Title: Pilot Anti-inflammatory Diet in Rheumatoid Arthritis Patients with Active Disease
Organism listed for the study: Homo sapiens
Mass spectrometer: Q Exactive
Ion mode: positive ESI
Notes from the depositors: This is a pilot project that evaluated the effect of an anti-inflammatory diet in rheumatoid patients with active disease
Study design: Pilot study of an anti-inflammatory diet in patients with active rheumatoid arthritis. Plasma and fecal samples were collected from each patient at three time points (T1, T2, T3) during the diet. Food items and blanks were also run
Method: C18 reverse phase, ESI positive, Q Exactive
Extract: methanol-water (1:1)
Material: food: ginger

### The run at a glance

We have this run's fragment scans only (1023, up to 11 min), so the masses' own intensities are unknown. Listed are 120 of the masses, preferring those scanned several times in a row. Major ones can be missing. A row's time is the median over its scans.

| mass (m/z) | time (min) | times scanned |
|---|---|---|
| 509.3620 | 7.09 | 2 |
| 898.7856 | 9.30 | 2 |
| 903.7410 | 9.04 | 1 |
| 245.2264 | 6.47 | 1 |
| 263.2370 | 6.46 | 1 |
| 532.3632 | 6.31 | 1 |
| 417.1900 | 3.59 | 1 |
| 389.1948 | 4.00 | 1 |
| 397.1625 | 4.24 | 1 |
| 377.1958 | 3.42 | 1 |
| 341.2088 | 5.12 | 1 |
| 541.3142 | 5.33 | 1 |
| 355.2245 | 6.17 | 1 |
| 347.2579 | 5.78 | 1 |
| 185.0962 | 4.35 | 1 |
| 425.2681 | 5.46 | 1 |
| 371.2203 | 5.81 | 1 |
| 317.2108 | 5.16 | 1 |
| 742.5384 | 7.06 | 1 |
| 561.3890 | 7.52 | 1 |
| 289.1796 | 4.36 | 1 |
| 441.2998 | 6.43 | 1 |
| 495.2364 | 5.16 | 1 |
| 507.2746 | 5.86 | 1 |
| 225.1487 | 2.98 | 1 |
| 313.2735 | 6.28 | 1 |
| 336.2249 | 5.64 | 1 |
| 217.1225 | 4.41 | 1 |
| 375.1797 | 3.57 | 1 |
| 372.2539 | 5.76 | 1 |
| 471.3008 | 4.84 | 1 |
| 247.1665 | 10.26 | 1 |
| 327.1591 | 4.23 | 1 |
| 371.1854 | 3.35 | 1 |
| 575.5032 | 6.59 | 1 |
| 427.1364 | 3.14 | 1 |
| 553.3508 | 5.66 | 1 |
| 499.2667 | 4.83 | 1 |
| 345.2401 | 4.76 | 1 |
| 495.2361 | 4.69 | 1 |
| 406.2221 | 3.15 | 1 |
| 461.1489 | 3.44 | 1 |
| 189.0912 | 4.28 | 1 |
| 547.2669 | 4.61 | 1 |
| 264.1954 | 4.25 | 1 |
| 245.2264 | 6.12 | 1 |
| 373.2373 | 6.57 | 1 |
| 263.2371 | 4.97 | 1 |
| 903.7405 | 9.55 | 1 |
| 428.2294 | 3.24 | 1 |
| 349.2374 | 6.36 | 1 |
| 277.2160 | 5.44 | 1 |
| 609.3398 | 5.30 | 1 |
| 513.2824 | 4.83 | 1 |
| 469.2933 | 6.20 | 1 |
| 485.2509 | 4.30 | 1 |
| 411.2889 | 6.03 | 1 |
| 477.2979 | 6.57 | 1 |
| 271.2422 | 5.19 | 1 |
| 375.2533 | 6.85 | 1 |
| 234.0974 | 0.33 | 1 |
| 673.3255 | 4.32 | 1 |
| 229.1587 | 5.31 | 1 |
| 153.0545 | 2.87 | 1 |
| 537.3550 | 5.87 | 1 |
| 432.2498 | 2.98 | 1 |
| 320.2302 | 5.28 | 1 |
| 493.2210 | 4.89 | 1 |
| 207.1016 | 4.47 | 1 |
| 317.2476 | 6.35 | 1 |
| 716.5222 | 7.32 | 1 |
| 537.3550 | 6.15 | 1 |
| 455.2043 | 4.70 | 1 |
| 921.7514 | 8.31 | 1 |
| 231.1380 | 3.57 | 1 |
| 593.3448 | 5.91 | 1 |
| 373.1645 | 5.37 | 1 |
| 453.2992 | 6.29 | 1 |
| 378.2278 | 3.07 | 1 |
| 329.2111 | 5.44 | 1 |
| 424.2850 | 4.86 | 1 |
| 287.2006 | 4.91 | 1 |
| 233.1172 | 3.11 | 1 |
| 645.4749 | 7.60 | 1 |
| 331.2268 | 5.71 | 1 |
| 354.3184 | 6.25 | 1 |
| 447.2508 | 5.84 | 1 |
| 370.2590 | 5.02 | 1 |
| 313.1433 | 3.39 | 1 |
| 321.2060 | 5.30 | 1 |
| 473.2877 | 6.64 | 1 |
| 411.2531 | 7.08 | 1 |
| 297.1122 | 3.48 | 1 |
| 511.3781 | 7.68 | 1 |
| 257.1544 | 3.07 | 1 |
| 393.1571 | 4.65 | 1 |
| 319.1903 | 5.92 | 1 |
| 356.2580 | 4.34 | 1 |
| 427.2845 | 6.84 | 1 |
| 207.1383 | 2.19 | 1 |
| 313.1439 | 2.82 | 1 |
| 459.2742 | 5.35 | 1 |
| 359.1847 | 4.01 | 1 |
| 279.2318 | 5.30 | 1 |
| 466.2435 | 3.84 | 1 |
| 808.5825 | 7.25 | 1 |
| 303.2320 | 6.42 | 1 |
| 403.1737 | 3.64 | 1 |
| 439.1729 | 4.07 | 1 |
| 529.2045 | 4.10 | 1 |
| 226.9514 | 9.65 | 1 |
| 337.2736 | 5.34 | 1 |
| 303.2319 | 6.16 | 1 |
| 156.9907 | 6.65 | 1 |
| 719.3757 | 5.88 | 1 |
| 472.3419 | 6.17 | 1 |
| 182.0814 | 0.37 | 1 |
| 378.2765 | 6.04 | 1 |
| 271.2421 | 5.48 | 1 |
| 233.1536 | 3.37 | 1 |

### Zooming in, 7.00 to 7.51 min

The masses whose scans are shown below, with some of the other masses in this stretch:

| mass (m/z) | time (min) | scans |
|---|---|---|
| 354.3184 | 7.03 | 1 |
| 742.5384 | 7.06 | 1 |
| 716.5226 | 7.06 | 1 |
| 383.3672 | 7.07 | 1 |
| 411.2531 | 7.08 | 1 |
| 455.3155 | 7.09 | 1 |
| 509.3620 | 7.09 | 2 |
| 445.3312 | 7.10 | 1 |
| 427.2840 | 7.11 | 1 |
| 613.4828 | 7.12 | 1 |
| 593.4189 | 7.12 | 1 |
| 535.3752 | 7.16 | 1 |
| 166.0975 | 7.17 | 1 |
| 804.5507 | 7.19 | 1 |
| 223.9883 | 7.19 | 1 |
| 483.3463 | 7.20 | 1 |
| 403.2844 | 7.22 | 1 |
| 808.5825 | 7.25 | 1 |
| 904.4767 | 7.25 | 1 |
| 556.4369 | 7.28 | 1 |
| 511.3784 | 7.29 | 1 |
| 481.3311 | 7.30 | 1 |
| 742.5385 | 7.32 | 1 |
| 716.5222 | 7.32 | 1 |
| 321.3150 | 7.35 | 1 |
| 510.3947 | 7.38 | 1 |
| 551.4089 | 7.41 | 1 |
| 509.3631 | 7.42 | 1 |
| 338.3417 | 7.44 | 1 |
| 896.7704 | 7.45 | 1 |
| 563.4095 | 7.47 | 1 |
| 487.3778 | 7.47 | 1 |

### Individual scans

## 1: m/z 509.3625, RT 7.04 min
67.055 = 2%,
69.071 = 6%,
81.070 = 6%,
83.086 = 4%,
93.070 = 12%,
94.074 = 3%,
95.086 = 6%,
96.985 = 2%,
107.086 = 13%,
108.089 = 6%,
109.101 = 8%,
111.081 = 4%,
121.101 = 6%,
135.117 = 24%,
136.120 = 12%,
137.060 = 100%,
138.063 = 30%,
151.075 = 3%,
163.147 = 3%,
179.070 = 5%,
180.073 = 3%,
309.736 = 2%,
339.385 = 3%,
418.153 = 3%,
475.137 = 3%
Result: Ranked ion formulas (unconfirmed): C33H49O4+ 0.71. If right, neutral C33H48O4, [M+H]+. Under C33H49O4+: assigned product ions: 179.070 C10H11O3+, 135.117 C10H15+, 121.101 C9H13+, 109.101 C8H13+, 107.086 C8H11+, 95.086 C7H11+, 93.070 C7H9+, 81.070 C6H9+, 69.071 C5H9+.

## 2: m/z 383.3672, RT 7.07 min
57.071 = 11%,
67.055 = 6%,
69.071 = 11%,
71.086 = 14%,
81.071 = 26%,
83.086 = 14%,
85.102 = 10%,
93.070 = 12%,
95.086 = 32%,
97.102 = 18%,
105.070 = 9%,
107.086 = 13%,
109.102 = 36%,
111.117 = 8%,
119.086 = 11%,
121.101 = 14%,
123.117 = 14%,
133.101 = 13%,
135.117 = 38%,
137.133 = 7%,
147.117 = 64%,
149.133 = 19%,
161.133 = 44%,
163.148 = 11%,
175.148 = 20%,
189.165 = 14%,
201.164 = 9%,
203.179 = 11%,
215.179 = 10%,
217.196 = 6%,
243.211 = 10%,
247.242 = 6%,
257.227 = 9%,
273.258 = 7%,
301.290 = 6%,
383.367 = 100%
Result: The ion is C28H47+. (p = 1.00). Class: Steroids and steroid derivatives.
Fragment ions:
- 383.367 C28H47+ precursor
- 301.290 C22H37+ (loss of C6H10)
- 273.258 C20H33+
- 257.227 C19H29+
- 247.242 C18H31+
- 243.211 C18H27+
- 217.196 C16H25+
- 215.179 C16H23+
- 203.179 C15H23+
- 201.164 C15H21+
- 189.165 C14H21+
- 175.148 C13H19+
- 163.148 C12H19+
- 161.133 C12H17+
- 149.133 C11H17+
- 147.117 C11H15+
- 137.133 C10H17+
- 135.117 C10H15+
- 133.101 C10H13+
- 123.117 C9H15+
- 121.101 C9H13+
- 119.086 C9H11+
- 111.117 C8H15+
- 109.102 C8H13+
- 107.086 C8H11+
- 105.070 C8H9+
- 97.102 C7H13+
- 95.086 C7H11+
- 93.070 C7H9+
- 85.102 C6H13+
- 83.086 C6H11+
- 81.071 C6H9+
- 71.086 C5H11+
- 69.071 C5H9+
- 67.055 C5H7+
- 57.071 C4H9+
Ranked candidates:
- Campesterol, CC(C)C(C)CCC(C)C1CCC2C3CC=C4CC(O)CCC4(C)C3CCC12C as [M+H-H2O]+, p=26%
- 6alpha-hydroxycampestanol, CC(C)C(C)CCC(C)C1CCC2C3CC(O)C4CC(O)CCC4(C)C3CCC12C as [M+H-2H2O]+, p=4%
- none of these, p=70%

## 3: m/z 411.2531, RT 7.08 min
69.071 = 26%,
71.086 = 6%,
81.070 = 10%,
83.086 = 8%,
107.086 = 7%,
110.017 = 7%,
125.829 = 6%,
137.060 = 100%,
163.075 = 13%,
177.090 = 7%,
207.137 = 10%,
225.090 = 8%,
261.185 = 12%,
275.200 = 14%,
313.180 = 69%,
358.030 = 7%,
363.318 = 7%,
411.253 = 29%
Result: Best ion formula, uncertain: C26H35O4+. (p = 0.82).
Fragment ions:
- 411.253 C26H35O4+ precursor
- 313.180 C20H25O3+ (loss of C6H10O)
- 261.185 C17H25O2+
- 207.137 C13H19O2+
- 163.075 C10H11O2+
- 107.086 C8H11+
- 83.086 C6H11+
- 81.070 C6H9+
- 71.086 C5H11+
- 69.071 C5H9+

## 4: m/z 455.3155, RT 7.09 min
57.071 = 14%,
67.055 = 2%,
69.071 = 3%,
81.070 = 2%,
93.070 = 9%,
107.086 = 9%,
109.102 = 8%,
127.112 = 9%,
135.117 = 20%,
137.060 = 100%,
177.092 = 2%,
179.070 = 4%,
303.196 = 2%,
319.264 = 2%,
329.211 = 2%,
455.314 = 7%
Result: Best ion formula, uncertain: C29H43O4+. (p = 0.80).
Fragment ions:
- 455.314 C29H43O4+ precursor
- 135.117 C10H15+
- 127.112 C8H15O+
- 109.102 C8H13+
- 107.086 C8H11+
- 93.070 C7H9+
- 57.071 C4H9+

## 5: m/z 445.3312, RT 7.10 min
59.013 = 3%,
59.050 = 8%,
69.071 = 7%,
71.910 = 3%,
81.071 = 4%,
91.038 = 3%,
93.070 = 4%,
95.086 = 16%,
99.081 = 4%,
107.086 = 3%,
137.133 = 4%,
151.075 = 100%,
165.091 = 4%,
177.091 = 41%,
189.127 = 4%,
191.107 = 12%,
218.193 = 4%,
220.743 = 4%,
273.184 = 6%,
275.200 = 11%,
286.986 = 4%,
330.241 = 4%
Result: [M+H]+ of C28H44O4; best candidate, uncertain: CCCCCC1CC(CCc2ccc(OC)c(OC)c2)OC(C=C(C)CCC=C(C)C)O1. (p = 0.63).
Fragment ions:
- 275.200 C18H27O2+
- 191.107 C12H15O2+
- 189.127 C13H17O+
- 177.091 C11H13O2+
- 151.075 C9H11O2+
- 137.133 C10H17+
- 99.081 C6H11O+
- 95.086 C7H11+
- 81.071 C6H9+
- 69.071 C5H9+
- 59.050 C3H7O+
Ranked candidates for C28H44O4 [M+H]+:
- CCCCCC1CC(CCc2ccc(OC)c(OC)c2)OC(C=C(C)CCC=C(C)C)O1, p=63%
- none of these, p=37%

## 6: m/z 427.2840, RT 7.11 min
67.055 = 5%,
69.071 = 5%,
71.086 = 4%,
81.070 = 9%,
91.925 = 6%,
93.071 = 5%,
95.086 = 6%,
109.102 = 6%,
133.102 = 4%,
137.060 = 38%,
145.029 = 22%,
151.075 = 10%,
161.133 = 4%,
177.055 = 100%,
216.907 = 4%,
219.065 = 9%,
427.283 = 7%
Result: C27H39O4+; most likely C27H38O4 as [M+H]+. No structure assigned. (p = 0.72).
Fragment ions:
- 427.283 C27H39O4+ precursor
- 219.065 C12H11O4+
- 177.055 C10H9O3+
- 161.133 C12H17+
- 151.075 C9H11O2+
- 145.029 C9H5O2+
- 133.102 C10H13+
- 109.102 C8H13+
- 95.086 C7H11+
- 93.071 C7H9+
- 81.070 C6H9+
- 71.086 C5H11+
- 69.071 C5H9+
- 67.055 C5H7+

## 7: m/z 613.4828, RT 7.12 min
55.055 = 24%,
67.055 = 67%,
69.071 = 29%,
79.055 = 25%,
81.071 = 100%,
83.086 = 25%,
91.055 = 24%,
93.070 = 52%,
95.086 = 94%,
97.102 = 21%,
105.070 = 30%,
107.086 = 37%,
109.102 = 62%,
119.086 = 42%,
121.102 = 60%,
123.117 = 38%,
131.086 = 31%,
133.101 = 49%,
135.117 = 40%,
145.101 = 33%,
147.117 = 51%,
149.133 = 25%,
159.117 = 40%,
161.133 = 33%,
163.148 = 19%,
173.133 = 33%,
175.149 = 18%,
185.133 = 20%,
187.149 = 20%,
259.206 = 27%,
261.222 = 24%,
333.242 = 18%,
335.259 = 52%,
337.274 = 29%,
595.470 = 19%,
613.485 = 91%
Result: C39H65O5+; most likely C39H64O5 as [M+H]+. No structure assigned. (p = 0.96). Class: Glycerolipids.
Fragment ions:
- 613.485 C39H65O5+ precursor
- 337.274 C21H37O3+
- 335.259 C21H35O3+
- 333.242 C21H33O3+
- 261.222 C18H29O+
- 259.206 C18H27O+
- 187.149 C14H19+
- 185.133 C14H17+
- 175.149 C13H19+
- 173.133 C13H17+
- 163.148 C12H19+
- 161.133 C12H17+
- 159.117 C12H15+
- 149.133 C11H17+
- 147.117 C11H15+
- 145.101 C11H13+
- 135.117 C10H15+
- 133.101 C10H13+
- 131.086 C10H11+
- 123.117 C9H15+
- 121.102 C9H13+
- 119.086 C9H11+
- 109.102 C8H13+
- 107.086 C8H11+
- 105.070 C8H9+
- 97.102 C7H13+
- 95.086 C7H11+
- 93.070 C7H9+
- 91.055 C7H7+
- 83.086 C6H11+
- 81.071 C6H9+
- 79.055 C6H7+
- 69.071 C5H9+
- 67.055 C5H7+
- 55.055 C4H7+

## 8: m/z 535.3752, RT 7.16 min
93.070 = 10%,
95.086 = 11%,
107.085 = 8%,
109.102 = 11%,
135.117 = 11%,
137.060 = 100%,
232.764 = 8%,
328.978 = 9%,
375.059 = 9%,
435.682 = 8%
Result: Ranked ion formulas (unconfirmed): C28H56O7P+ 0.51; C30H51N2O6+ 0.16. If right, neutral C28H55O7P, [M+H]+. Under C28H56O7P+: peaks explained: 135.117 C10H15+, 109.102 C8H13+, 107.085 C8H11+, 95.086 C7H11+, 93.070 C7H9+.

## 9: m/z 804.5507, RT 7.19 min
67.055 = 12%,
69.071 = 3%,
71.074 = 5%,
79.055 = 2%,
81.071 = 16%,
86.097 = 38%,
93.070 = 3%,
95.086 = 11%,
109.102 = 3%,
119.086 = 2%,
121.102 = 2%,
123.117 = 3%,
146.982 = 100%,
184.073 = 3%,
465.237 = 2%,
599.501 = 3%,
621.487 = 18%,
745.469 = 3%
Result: A weak lead: PC 36:4, C44H80NO8P, [M+Na]+. (p = 0.59).
Fragment ions:
- 146.982 C2H5NaO4P+
- 95.086 C7H11+
- 86.097 C5H12N+
- 81.071 C6H9+
- 67.055 C5H7+

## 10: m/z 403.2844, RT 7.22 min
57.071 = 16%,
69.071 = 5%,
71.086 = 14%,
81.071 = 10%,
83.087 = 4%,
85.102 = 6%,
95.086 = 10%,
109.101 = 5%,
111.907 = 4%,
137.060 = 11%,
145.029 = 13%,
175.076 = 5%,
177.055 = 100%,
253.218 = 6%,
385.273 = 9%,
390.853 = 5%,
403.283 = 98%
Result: The ion is C25H39O4+. (p = 1.00). Class: Cinnamic acids and derivatives.
Fragment ions:
- 403.283 C25H39O4+ precursor
- 253.218 C16H29O2+
- 177.055 C10H9O3+
- 175.076 C11H11O2+
- 145.029 C9H5O2+
- 109.101 C8H13+
- 95.086 C7H11+
- 85.102 C6H13+
- 83.087 C6H11+
- 81.071 C6H9+
- 71.086 C5H11+
- 69.071 C5H9+
- 57.071 C4H9+

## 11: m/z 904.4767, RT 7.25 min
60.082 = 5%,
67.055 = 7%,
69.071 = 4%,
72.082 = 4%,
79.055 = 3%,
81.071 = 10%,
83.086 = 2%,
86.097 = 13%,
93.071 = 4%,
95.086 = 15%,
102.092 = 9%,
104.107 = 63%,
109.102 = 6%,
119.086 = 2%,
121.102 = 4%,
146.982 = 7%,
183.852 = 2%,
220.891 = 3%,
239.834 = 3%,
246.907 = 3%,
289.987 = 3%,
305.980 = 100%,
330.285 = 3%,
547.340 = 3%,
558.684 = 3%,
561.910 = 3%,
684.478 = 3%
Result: Fragments with one fitting formula: 104.107 C5H14NO+, 95.086 C7H11+, 86.097 C5H12N+. Commonly read as 104.107 (choline), though other structures fit.

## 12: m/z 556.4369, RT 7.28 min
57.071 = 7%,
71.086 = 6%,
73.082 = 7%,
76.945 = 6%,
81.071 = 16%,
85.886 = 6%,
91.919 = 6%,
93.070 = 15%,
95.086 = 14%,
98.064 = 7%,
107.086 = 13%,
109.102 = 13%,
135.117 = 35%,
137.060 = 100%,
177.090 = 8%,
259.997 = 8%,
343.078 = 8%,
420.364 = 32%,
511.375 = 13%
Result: Best ion formula, uncertain: C35H58NO4+. (p = 0.68).
Fragment ions:
- 420.364 C30H46N+
- 177.090 C11H13O2+
- 135.117 C10H15+
- 109.102 C8H13+
- 107.086 C8H11+
- 95.086 C7H11+
- 93.070 C7H9+
- 81.071 C6H9+
- 71.086 C5H11+
- 57.071 C4H9+

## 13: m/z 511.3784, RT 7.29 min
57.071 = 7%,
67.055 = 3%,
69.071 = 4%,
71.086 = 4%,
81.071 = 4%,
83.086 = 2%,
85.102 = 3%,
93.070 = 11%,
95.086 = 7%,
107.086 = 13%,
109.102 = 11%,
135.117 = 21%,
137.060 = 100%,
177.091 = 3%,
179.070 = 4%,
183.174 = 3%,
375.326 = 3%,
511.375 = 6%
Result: Best ion formula, uncertain: C33H51O4+. (p = 0.59).
Fragment ions:
- 511.375 C33H51O4+ precursor
- 135.117 C10H15+
- 109.102 C8H13+
- 107.086 C8H11+
- 95.086 C7H11+
- 93.070 C7H9+
- 57.071 C4H9+

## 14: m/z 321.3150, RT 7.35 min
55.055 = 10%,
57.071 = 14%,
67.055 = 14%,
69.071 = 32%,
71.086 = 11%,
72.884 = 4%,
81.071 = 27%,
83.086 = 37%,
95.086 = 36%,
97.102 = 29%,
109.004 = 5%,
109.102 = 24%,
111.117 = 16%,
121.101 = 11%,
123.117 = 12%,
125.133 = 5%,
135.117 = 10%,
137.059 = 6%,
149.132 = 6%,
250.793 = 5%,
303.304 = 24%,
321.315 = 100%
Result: C22H41O+; most likely C22H42O2 as [M+H-H2O]+. No structure assigned. (p = 0.84). Class: Fatty Acyls.
Fragment ions:
- 321.315 C22H41O+ precursor
- 149.132 C11H17+
- 135.117 C10H15+
- 125.133 C9H17+
- 123.117 C9H15+
- 121.101 C9H13+
- 111.117 C8H15+
- 109.102 C8H13+
- 97.102 C7H13+
- 95.086 C7H11+
- 83.086 C6H11+
- 81.071 C6H9+
- 71.086 C5H11+
- 69.071 C5H9+
- 67.055 C5H7+
- 57.071 C4H9+
- 55.055 C4H7+

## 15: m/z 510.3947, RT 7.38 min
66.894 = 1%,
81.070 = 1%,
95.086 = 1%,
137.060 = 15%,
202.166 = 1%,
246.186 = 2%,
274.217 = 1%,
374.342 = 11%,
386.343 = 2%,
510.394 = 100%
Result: The ion is C33H52NO3+. (p = 0.96). Class: Phenols.
Fragment ions:
- 510.394 C33H52NO3+ precursor
- 386.343 C26H44NO+
- 374.342 C25H44NO+
- 274.217 C18H28NO+
- 246.186 C16H24NO+
- 95.086 C7H11+
- 81.070 C6H9+

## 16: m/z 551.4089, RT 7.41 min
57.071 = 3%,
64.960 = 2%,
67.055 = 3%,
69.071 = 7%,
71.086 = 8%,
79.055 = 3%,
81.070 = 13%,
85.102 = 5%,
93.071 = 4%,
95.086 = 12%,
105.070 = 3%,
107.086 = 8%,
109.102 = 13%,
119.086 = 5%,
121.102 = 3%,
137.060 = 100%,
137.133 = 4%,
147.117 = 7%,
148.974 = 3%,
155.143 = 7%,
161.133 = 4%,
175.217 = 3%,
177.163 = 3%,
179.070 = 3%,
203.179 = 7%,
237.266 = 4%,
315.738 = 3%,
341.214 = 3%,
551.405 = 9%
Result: Ranked ion formulas (unconfirmed): C36H55O4+ 0.77. Under C36H55O4+: assigned product ions: 203.179 C15H23+, 161.133 C12H17+, 155.143 C10H19O+, 147.117 C11H15+, 119.086 C9H11+, 109.102 C8H13+, 107.086 C8H11+, 95.086 C7H11+, 93.071 C7H9+, 85.102 C6H13+, 81.070 C6H9+, 71.086 C5H11+, 69.071 C5H9+.

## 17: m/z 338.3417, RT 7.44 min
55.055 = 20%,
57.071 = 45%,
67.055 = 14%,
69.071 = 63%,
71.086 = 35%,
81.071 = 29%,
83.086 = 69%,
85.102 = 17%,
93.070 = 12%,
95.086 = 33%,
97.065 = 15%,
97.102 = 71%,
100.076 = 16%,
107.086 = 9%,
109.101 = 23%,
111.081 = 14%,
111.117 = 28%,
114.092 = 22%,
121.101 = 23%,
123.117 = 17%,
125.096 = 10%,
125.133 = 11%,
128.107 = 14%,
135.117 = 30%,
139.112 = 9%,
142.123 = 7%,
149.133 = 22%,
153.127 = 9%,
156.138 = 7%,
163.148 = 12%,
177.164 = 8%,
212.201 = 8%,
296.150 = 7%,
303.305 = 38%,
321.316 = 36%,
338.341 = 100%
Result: The ion is C22H44NO+. (p = 1.00). Class: Fatty Acyls. May be an in-source fragment.
Fragment ions:
- 338.341 C22H44NO+ precursor
- 321.316 C22H41O+ (loss of NH3)
- 303.305 C22H39+ (loss of H2O + NH3)
- 212.201 C13H26NO+
- 177.164 C13H21+
- 163.148 C12H19+
- 156.138 C9H18NO+
- 153.127 C10H17O+
- 149.133 C11H17+
- 142.123 C8H16NO+
- 139.112 C9H15O+
- 135.117 C10H15+
- 128.107 C7H14NO+
- 125.133 C9H17+
- 125.096 C8H13O+
- 123.117 C9H15+
- 121.101 C9H13+
- 114.092 C6H12NO+
- 111.117 C8H15+
- 111.081 C7H11O+
- 109.101 C8H13+
- 107.086 C8H11+
- 100.076 C5H10NO+
- 97.102 C7H13+
- 97.065 C6H9O+
- 95.086 C7H11+
- 93.070 C7H9+
- 85.102 C6H13+
- 83.086 C6H11+
- 81.071 C6H9+
- 71.086 C5H11+
- 69.071 C5H9+
- 67.055 C5H7+
- 57.071 C4H9+
- 55.055 C4H7+

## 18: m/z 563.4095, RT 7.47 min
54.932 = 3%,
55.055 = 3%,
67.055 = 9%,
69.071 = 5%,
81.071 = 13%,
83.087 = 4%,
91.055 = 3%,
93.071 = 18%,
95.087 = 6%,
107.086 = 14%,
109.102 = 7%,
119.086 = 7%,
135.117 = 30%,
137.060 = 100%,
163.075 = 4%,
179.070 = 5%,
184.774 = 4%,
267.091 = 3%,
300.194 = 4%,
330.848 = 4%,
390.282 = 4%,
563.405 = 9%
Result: Best ion formula, uncertain: C37H55O4+. (p = 0.74).
Fragment ions:
- 563.405 C37H55O4+ precursor
- 179.070 C10H11O3+
- 135.117 C10H15+
- 119.086 C9H11+
- 109.102 C8H13+
- 107.086 C8H11+
- 95.087 C7H11+
- 93.071 C7H9+
- 81.071 C6H9+
- 69.071 C5H9+
- 67.055 C5H7+

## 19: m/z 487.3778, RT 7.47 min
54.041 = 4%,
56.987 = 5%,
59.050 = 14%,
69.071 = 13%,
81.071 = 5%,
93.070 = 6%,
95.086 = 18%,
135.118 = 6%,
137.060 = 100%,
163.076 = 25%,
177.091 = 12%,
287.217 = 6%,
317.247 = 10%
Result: Best ion formula, uncertain: C31H51O4+. (p = 0.58).
Fragment ions:
- 317.247 C21H33O2+
- 177.091 C11H13O2+
- 163.076 C10H11O2+
- 135.118 C10H15+
- 95.086 C7H11+
- 93.070 C7H9+
- 81.071 C6H9+
- 69.071 C5H9+
- 59.050 C3H7O+

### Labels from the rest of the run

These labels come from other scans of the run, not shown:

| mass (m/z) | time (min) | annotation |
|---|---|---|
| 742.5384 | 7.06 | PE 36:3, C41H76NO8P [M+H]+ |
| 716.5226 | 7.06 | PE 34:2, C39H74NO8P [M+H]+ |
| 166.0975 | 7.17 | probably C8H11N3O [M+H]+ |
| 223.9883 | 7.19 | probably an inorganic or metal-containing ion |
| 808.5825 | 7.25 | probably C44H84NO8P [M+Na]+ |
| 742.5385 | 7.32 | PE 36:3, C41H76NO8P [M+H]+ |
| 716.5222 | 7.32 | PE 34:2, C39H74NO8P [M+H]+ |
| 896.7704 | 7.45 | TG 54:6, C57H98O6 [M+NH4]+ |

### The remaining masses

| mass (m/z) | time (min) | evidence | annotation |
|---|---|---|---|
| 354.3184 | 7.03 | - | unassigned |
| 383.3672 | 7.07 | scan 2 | C28H47+ |
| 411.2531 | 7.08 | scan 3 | tentatively C26H35O4+ |
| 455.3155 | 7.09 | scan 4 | tentatively C29H43O4+ |
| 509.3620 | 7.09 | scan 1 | unassigned |
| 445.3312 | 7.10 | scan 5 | tentatively CCCCCC1CC(CCc2ccc(OC)c(OC)c2)OC(C=C(C)CCC=C(C)C)O1, C28H44O4 [M+H]+ |
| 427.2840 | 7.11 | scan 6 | probably C27H38O4 [M+H]+ |
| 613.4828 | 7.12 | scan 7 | probably C39H64O5 [M+H]+ |
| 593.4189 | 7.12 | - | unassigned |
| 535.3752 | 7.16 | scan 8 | unassigned |
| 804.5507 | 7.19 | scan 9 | tentatively PC 36:4, C44H80NO8P [M+Na]+ |
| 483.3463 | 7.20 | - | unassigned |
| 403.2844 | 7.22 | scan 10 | C25H39O4+ |
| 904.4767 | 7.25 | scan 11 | unassigned |
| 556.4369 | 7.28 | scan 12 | tentatively C35H58NO4+ |
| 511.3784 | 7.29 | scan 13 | tentatively C33H51O4+ |
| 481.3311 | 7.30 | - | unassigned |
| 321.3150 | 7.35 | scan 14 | probably C22H42O2 [M+H-H2O]+ |
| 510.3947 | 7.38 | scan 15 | C33H52NO3+ |
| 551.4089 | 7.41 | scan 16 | unassigned |
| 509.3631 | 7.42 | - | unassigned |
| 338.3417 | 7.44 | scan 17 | C22H44NO+ |
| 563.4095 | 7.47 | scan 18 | tentatively C37H55O4+ |
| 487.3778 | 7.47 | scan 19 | tentatively C31H51O4+ |